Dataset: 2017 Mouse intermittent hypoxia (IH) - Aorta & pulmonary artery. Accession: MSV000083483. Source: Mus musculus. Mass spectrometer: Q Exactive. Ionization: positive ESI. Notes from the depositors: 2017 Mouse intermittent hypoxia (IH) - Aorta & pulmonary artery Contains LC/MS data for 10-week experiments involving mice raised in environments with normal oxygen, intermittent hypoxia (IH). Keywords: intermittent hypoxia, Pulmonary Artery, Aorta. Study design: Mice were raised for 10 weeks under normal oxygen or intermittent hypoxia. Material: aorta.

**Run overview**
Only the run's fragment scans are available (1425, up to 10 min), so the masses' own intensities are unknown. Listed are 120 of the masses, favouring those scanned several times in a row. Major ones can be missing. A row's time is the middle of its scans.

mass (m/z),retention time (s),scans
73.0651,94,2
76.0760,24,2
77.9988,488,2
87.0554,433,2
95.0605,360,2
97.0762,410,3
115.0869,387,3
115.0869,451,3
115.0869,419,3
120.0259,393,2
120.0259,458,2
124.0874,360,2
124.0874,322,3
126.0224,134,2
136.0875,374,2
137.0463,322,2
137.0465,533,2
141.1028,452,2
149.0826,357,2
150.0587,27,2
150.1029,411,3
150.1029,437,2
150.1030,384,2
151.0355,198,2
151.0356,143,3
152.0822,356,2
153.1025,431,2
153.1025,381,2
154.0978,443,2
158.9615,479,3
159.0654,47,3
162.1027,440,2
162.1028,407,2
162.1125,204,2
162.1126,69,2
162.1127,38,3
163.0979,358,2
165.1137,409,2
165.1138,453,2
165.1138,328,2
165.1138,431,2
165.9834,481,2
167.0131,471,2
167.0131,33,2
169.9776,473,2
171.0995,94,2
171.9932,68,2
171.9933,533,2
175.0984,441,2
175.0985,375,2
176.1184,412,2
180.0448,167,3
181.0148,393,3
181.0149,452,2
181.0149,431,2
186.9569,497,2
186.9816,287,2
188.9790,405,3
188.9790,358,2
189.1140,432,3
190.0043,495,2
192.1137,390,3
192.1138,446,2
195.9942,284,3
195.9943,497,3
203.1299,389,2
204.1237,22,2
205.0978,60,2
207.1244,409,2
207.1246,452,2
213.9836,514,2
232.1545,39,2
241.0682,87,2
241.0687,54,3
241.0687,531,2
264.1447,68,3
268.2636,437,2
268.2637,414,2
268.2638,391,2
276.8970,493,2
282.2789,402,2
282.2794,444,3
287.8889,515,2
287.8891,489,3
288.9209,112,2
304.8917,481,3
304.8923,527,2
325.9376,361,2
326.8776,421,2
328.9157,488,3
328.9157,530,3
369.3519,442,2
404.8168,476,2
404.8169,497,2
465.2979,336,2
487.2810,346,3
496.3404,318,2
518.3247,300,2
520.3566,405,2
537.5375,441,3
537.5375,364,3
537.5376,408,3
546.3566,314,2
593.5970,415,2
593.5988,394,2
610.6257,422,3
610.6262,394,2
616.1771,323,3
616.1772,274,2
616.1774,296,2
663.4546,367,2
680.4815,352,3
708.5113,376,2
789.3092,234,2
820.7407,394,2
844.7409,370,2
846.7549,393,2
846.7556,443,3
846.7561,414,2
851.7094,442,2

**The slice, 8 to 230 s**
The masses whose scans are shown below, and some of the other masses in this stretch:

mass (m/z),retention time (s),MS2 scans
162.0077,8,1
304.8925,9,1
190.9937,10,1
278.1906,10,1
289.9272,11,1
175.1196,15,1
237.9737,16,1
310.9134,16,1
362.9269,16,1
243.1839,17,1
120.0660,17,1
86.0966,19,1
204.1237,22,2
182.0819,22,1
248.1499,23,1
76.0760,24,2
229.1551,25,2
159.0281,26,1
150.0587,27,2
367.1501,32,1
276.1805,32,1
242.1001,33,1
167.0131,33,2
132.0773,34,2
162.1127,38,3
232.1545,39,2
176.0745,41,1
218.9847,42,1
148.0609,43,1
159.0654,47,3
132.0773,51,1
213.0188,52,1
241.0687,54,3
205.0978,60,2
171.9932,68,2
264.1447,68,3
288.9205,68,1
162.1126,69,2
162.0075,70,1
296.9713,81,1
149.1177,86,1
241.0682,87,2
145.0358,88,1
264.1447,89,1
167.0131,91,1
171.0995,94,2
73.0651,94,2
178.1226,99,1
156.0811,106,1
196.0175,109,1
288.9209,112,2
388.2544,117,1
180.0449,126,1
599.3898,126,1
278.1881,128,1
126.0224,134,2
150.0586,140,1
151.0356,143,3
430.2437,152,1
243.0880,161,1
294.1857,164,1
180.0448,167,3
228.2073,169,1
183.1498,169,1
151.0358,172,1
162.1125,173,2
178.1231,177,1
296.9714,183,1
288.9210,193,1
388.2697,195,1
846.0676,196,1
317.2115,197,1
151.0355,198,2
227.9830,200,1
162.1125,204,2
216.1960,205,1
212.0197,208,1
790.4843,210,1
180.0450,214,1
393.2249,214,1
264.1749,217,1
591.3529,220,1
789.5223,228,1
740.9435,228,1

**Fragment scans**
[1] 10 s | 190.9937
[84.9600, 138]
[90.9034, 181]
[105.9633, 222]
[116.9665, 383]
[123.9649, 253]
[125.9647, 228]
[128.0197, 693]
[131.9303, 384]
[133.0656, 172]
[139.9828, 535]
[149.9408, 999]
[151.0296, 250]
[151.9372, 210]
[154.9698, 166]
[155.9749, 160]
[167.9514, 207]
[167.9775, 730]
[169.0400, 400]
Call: Likely inorganic or metal-containing ion. Estimated probability 0.80.

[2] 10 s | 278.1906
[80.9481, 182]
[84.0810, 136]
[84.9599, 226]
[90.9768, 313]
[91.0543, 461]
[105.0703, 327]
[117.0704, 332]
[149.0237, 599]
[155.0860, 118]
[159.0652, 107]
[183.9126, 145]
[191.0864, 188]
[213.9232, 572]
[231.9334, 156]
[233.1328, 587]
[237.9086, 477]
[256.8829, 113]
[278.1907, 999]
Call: Composition C20H24N+; not identified further.

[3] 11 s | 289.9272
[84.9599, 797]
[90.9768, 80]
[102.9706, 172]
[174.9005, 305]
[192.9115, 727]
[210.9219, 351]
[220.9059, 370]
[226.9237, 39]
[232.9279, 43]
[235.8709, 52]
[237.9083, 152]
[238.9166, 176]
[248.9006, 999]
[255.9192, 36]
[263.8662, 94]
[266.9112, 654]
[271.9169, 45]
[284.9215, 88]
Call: Likely inorganic or metal-containing ion. Estimated probability 0.80.

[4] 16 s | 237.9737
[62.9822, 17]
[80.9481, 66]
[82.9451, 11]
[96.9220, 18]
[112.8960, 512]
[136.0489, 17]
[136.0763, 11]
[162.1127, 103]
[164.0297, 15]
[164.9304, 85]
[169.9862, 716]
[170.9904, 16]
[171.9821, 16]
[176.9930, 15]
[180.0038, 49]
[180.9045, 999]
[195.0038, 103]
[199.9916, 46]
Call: Likely inorganic or metal-containing ion. Estimated probability 0.80.

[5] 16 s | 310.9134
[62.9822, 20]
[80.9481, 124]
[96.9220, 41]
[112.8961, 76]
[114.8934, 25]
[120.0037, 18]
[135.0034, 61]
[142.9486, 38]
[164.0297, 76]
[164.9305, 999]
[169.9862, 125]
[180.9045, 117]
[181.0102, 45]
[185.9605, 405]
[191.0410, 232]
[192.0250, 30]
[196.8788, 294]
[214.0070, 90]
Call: Likely inorganic or metal-containing ion. Estimated probability 0.65.

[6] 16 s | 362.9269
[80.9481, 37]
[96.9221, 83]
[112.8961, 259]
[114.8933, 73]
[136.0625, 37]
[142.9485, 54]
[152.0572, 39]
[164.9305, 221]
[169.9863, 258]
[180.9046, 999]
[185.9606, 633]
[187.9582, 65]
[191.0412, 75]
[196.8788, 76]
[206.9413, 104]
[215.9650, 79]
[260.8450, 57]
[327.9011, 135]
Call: Likely salt cluster ion. Estimated probability 0.80.

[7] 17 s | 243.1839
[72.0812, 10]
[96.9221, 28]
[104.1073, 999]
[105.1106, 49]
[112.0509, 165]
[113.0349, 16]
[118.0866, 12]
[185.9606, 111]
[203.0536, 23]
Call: Small ions: 112.0509 C4H6N3O+.

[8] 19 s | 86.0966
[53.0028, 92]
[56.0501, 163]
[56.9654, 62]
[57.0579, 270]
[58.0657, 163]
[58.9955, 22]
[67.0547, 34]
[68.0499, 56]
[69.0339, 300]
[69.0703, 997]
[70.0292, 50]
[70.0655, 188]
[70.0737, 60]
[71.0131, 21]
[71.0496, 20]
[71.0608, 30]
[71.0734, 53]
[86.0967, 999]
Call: Likely formula C5H11N ([M+H]+, ion C5H12N+). Estimated probability 0.84.
Annotated peaks: m/z 56.0501 C3H6N+ | m/z 58.0657 C3H8N+ | m/z 69.0703 C5H9+ | m/z 70.0655 C4H8N+ | m/z 86.0967 C5H12N+ (precursor)
Ranked candidates for C5H11N [M+H]+: Piperidine, C1CCNCC1 33% | pentan-2-imine, CCCC(C)=N 9% | other 58%

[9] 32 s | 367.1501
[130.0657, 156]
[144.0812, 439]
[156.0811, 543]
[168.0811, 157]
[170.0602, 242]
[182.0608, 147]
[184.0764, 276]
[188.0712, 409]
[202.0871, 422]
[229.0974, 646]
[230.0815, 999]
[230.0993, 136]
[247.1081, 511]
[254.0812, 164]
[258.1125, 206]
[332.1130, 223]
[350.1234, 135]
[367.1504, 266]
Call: Likely 1-beta-D-Glucopyranosyl-L-tryptophan, NC(Cc1cn(C2OC(CO)C(O)C(O)C2O)c2ccccc12)C(=O)O or a close isomer (C17H22N2O7, [M+H]+). Estimated probability 0.75.
Annotated peaks: m/z 130.0657 C9H8N+ | m/z 144.0812 C10H10N+ | m/z 156.0811 C11H10N+ | m/z 168.0811 C12H10N+ | m/z 170.0602 C11H8NO+ | m/z 182.0608 C12H8NO+ | m/z 184.0764 C12H10NO+ | m/z 188.0712 C11H10NO2+ | m/z 202.0871 C12H12NO2+ | m/z 229.0974 C13H13N2O2+ | m/z 230.0815 C13H12NO3+ | m/z 247.1081 C13H15N2O3+ | m/z 254.0812 C15H12NO3+ | m/z 258.1125 C15H16NO3+ | m/z 332.1130 C17H18NO6+ | m/z 350.1234 C17H20NO7+ | m/z 367.1504 C17H23N2O7+ (precursor)

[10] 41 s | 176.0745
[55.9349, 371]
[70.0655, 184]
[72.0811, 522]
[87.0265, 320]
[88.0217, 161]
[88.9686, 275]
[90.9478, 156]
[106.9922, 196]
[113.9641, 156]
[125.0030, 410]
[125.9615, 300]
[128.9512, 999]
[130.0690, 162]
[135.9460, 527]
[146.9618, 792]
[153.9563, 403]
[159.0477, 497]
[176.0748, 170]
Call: Tentative composition C7H14NO2S+. The call may need more than this one scan. Much of the strong signal is not assigned to this ion.

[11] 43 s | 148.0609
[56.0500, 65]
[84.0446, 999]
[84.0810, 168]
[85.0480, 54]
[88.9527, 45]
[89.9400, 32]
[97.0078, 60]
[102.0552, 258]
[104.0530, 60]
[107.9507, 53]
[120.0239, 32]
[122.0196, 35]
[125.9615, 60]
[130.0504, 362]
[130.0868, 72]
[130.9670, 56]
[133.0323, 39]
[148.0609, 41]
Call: glutamic acid, NC(CCC(=O)O)C(=O)O; C5H9NO4, [M+H]+. No standard was run. Estimated probability 0.92. Likely class: Carboxylic acids and derivatives. A better scan would help confirm this.
Annotated peaks: m/z 56.0500 C3H6N+ | m/z 84.0446 C4H6NO+ | m/z 102.0552 C4H8NO2+ | m/z 130.0504 C5H8NO3+ | m/z 148.0609 C5H10NO4+ (precursor)
Ranked candidates for C5H9NO4 [M+H]+: glutamic acid, NC(CCC(=O)O)C(=O)O 92% | other 8%

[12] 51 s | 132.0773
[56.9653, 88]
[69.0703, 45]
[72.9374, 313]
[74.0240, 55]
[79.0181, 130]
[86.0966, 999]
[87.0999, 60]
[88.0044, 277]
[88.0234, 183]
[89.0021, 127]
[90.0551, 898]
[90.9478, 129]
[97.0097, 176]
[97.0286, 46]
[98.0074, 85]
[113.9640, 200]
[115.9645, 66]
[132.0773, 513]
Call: Composition C4H10N3O2+; not identified further. Much of the strong signal is not assigned to this ion.

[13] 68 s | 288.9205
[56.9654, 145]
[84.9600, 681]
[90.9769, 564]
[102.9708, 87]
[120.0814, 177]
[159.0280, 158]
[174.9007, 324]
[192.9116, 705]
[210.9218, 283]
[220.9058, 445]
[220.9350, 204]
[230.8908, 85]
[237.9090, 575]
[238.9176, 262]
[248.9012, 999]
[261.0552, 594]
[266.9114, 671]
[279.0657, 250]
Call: Likely inorganic or metal-containing ion. Estimated probability 0.80.

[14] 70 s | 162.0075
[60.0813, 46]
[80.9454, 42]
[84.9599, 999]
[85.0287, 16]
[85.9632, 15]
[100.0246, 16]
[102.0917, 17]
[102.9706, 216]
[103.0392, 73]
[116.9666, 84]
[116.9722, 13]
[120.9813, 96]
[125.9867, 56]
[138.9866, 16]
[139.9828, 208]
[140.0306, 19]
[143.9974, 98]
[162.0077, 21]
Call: Likely inorganic or metal-containing ion. Estimated probability 0.80.

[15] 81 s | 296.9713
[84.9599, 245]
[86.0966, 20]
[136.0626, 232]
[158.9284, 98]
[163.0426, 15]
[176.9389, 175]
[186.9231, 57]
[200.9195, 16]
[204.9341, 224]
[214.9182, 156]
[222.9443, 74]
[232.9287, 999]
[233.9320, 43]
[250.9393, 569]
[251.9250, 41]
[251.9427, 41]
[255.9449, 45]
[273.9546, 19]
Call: Likely inorganic or metal-containing ion. Estimated probability 0.80.

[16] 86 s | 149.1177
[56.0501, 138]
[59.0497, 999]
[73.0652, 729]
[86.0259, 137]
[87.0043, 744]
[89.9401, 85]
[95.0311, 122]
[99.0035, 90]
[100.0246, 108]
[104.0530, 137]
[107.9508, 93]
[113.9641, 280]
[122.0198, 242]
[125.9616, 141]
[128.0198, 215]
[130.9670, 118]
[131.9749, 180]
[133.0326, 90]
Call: Likely formula C7H16O3 ([M+H]+, ion C7H17O3+). Much of the strong signal is not assigned to this ion.

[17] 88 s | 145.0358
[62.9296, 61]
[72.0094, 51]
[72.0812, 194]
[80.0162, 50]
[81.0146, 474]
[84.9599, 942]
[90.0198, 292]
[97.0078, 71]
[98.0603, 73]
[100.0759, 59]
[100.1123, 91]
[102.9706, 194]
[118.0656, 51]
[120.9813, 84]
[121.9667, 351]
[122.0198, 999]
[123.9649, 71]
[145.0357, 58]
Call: Unassigned.

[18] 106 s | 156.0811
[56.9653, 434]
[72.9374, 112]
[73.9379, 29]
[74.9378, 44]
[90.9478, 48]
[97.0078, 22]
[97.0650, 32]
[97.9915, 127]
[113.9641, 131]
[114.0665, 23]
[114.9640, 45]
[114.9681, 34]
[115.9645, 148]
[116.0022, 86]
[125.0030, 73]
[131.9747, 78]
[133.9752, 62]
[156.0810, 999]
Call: No confident match or formula.

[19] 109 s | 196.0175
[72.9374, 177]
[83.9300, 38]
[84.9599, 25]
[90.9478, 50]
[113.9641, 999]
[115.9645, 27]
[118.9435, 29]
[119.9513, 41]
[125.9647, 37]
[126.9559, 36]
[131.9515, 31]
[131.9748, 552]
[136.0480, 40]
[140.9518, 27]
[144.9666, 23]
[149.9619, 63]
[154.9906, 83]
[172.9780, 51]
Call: Likely inorganic or metal-containing ion. Estimated probability 0.80.

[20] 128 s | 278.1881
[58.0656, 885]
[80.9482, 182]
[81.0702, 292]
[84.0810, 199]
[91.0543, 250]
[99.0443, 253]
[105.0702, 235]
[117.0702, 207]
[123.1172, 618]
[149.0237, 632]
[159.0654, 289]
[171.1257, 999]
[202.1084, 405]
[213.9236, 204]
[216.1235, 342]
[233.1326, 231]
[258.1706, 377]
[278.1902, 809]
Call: Small ions: 123.1172 C9H15+, 117.0702 C9H9+, 105.0702 C8H9+, 99.0443 C5H7O2+, 91.0543 C7H7+, 84.0810 C5H10N+, 81.0702 C6H9+, 58.0656 C3H8N+.

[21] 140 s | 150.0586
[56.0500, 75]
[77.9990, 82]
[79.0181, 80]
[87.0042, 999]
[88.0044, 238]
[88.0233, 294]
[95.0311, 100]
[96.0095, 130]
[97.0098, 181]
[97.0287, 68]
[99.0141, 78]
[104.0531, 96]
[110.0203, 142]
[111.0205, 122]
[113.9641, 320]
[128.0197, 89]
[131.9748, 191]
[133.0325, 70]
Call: Composition C5H12NO2S+; not identified further. Much of the strong signal is not assigned to this ion.

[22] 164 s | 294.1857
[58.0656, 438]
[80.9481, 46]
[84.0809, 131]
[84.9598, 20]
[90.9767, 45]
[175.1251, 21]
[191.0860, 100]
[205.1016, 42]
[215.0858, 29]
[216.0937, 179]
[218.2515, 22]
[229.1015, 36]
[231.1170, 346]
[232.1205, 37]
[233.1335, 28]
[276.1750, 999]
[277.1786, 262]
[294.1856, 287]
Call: Likely E-10-Hydroxyamitriptyline, CN(C)CCC=C1c2ccccc2CC(O)c2ccccc21 (C20H23NO, [M+H]+). Estimated probability 0.72. Likely class: Dibenzocycloheptenes.
Annotated peaks: m/z 58.0656 C3H8N+ dimethyliminium | m/z 84.0809 C5H10N+ | m/z 191.0860 C15H11+ | m/z 205.1016 C16H13+ | m/z 216.0937 C17H12+• | m/z 231.1170 C18H15+ | m/z 276.1750 C20H22N+ | m/z 294.1856 C20H24NO+ (precursor)
Ranked candidates for C20H23NO [M+H]+: E-10-Hydroxyamitriptyline, CN(C)CCC=C1c2ccccc2CC(O)c2ccccc21 72% | CN(C)CCCC1(O)c2ccccc2C=Cc2ccccc21 5% | other 23%

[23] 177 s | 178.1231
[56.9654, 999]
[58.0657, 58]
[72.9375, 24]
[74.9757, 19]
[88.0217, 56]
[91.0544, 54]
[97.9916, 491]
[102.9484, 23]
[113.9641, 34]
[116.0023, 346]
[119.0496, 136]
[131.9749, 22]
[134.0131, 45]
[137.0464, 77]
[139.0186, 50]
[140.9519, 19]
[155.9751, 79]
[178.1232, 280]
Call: Tentative composition C11H16NO+. The call may need more than this one scan. Much of the strong signal is not assigned to this ion.

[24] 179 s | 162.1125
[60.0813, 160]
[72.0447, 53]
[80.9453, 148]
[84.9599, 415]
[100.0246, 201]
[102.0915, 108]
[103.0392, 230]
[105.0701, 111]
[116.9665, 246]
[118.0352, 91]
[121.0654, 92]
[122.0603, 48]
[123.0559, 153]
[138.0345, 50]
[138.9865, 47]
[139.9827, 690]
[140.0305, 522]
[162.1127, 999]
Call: Precursor loses C3H9N to 103.0392, C2H4O2 to 102.0915. Small ions: 103.0392 C4H7O3+, 102.0915 C5H12NO+, 72.0447 C3H6NO+, 60.0813 C3H10N+.

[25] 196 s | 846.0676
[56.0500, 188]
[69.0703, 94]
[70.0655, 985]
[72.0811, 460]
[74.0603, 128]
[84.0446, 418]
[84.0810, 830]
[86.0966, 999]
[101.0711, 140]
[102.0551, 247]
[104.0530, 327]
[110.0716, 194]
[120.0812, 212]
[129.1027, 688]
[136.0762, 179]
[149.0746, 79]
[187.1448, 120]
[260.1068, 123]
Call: Small ions: 136.0762 C8H10NO+, 129.1027 C6H13N2O+, 120.0812 C8H10N+, 110.0716 C5H8N3+, 102.0551 C4H8NO2+, 101.0711 C4H9N2O+, 86.0966 C5H12N+, 84.0810 C5H10N+, 84.0446 C4H6NO+, 74.0603 C3H8NO+, 72.0811 C4H10N+, 70.0655 C4H8N+, 69.0703 C5H9+, 56.0500 C3H6N+.

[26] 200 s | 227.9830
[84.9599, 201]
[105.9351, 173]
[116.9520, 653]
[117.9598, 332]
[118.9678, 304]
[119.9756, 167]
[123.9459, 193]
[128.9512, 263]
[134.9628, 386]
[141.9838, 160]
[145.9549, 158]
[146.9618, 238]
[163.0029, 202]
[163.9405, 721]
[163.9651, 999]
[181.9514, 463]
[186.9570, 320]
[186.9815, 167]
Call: Likely inorganic or metal-containing ion. Estimated probability 0.80.

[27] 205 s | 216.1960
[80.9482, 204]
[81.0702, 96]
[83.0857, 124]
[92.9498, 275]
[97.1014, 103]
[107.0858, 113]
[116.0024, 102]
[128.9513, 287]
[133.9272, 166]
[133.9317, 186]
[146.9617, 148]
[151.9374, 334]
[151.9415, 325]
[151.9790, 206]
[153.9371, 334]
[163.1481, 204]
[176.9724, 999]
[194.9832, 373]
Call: Composition C12H26NO2+; not identified further. A better scan would help confirm this. Much of the strong signal is not assigned to this ion.

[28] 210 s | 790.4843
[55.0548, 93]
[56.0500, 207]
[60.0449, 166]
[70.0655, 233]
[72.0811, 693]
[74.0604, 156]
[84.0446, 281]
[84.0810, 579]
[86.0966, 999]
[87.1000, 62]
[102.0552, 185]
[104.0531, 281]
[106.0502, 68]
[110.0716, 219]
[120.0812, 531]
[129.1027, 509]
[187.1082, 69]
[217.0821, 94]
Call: Small ions: 129.1027 C6H13N2O+, 120.0812 C8H10N+, 110.0716 C5H8N3+, 106.0502 C3H8NO3+, 102.0552 C4H8NO2+, 86.0966 C5H12N+, 84.0810 C5H10N+, 84.0446 C4H6NO+, 74.0604 C3H8NO+, 72.0811 C4H10N+, 70.0655 C4H8N+, 60.0449 C2H6NO+, 56.0500 C3H6N+, 55.0548 C4H7+.

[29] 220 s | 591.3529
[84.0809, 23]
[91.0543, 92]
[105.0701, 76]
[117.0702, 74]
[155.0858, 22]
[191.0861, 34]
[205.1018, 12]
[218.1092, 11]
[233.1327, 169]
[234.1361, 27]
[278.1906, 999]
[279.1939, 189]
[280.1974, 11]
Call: Small ions: 117.0702 C9H9+, 105.0701 C8H9+, 91.0543 C7H7+.

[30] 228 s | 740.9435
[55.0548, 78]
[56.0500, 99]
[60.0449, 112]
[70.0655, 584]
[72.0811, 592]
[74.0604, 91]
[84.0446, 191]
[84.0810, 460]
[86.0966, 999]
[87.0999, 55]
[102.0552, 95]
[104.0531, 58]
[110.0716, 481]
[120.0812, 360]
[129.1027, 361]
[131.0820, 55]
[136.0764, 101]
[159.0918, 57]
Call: Small ions: 159.0918 C10H11N2+, 136.0764 C8H10NO+, 131.0820 C5H11N2O2+, 129.1027 C6H13N2O+, 120.0812 C8H10N+, 110.0716 C5H8N3+, 102.0552 C4H8NO2+, 86.0966 C5H12N+, 84.0810 C5H10N+, 84.0446 C4H6NO+, 74.0604 C3H8NO+, 72.0811 C4H10N+, 70.0655 C4H8N+, 60.0449 C2H6NO+, 56.0500 C3H6N+, 55.0548 C4H7+.

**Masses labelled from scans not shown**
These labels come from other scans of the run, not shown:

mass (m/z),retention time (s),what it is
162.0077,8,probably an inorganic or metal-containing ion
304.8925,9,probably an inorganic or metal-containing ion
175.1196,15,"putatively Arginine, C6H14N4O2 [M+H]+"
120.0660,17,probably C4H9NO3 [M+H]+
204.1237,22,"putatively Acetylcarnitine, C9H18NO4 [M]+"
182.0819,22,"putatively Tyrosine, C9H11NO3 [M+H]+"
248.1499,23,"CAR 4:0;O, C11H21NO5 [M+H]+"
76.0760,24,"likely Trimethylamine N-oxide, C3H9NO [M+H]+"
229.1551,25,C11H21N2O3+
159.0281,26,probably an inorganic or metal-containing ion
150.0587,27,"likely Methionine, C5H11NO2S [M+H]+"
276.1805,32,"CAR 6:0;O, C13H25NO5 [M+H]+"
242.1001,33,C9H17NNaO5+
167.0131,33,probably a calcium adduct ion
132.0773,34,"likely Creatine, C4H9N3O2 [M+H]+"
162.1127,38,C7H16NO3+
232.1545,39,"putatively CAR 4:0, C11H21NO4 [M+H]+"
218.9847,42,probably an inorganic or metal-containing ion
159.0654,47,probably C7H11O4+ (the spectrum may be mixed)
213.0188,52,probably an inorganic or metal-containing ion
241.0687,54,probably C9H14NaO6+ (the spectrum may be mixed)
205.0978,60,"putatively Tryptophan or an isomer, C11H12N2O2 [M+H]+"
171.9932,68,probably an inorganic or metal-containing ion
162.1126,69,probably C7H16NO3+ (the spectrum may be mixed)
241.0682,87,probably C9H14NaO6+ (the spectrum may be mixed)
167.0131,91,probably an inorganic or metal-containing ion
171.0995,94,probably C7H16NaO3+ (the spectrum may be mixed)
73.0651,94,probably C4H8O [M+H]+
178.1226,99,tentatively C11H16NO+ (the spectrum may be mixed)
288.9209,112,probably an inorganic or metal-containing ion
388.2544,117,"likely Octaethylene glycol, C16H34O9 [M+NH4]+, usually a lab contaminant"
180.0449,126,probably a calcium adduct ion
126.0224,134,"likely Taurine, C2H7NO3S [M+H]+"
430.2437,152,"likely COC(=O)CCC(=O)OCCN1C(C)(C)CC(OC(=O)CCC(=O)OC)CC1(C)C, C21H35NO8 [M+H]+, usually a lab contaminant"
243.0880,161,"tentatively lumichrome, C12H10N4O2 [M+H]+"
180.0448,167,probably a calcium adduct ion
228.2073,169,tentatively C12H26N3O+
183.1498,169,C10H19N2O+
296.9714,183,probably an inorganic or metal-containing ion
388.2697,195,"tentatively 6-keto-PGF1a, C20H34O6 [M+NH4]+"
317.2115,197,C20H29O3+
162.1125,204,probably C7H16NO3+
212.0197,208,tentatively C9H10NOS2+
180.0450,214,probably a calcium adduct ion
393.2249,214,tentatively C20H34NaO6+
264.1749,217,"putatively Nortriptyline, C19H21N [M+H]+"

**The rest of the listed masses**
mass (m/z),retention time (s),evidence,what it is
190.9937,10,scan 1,probably an inorganic or metal-containing ion
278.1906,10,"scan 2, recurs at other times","probably C20H24N+ (perhaps background, or a peak's tail)"
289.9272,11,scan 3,probably an inorganic or metal-containing ion
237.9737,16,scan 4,probably an inorganic or metal-containing ion
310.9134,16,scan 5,probably an inorganic or metal-containing ion
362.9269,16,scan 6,probably a salt cluster ion
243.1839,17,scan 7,unknown
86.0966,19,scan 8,probably C5H11N [M+H]+
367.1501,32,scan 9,"likely 1-beta-D-Glucopyranosyl-L-tryptophan or an isomer, C17H22N2O7 [M+H]+"
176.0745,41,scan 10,tentatively C7H14NO2S+ (the spectrum may be mixed)
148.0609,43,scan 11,"likely glutamic acid, C5H9NO4 [M+H]+"
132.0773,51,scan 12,probably C4H10N3O2+ (the spectrum may be mixed)
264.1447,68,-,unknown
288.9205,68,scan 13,probably an inorganic or metal-containing ion
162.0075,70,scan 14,probably an inorganic or metal-containing ion
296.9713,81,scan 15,probably an inorganic or metal-containing ion
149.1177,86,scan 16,probably C7H16O3 [M+H]+ (the spectrum may be mixed)
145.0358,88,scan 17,unknown
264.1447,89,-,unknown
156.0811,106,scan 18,unknown
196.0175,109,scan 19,probably an inorganic or metal-containing ion
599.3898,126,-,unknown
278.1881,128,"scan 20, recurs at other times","unknown (perhaps background, or a peak's tail)"
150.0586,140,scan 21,probably C5H12NO2S+ (the spectrum may be mixed)
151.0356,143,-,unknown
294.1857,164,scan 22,"likely E-10-Hydroxyamitriptyline, C20H23NO [M+H]+"
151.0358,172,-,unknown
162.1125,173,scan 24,unknown
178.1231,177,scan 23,tentatively C11H16NO+ (the spectrum may be mixed)
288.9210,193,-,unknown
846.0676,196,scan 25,unknown
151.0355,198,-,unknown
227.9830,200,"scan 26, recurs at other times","probably an inorganic or metal-containing ion (perhaps background, or a peak's tail)"
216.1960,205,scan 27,probably C12H26NO2+ (the spectrum may be mixed)
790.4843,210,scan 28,unknown
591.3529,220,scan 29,unknown
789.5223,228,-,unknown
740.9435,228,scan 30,unknown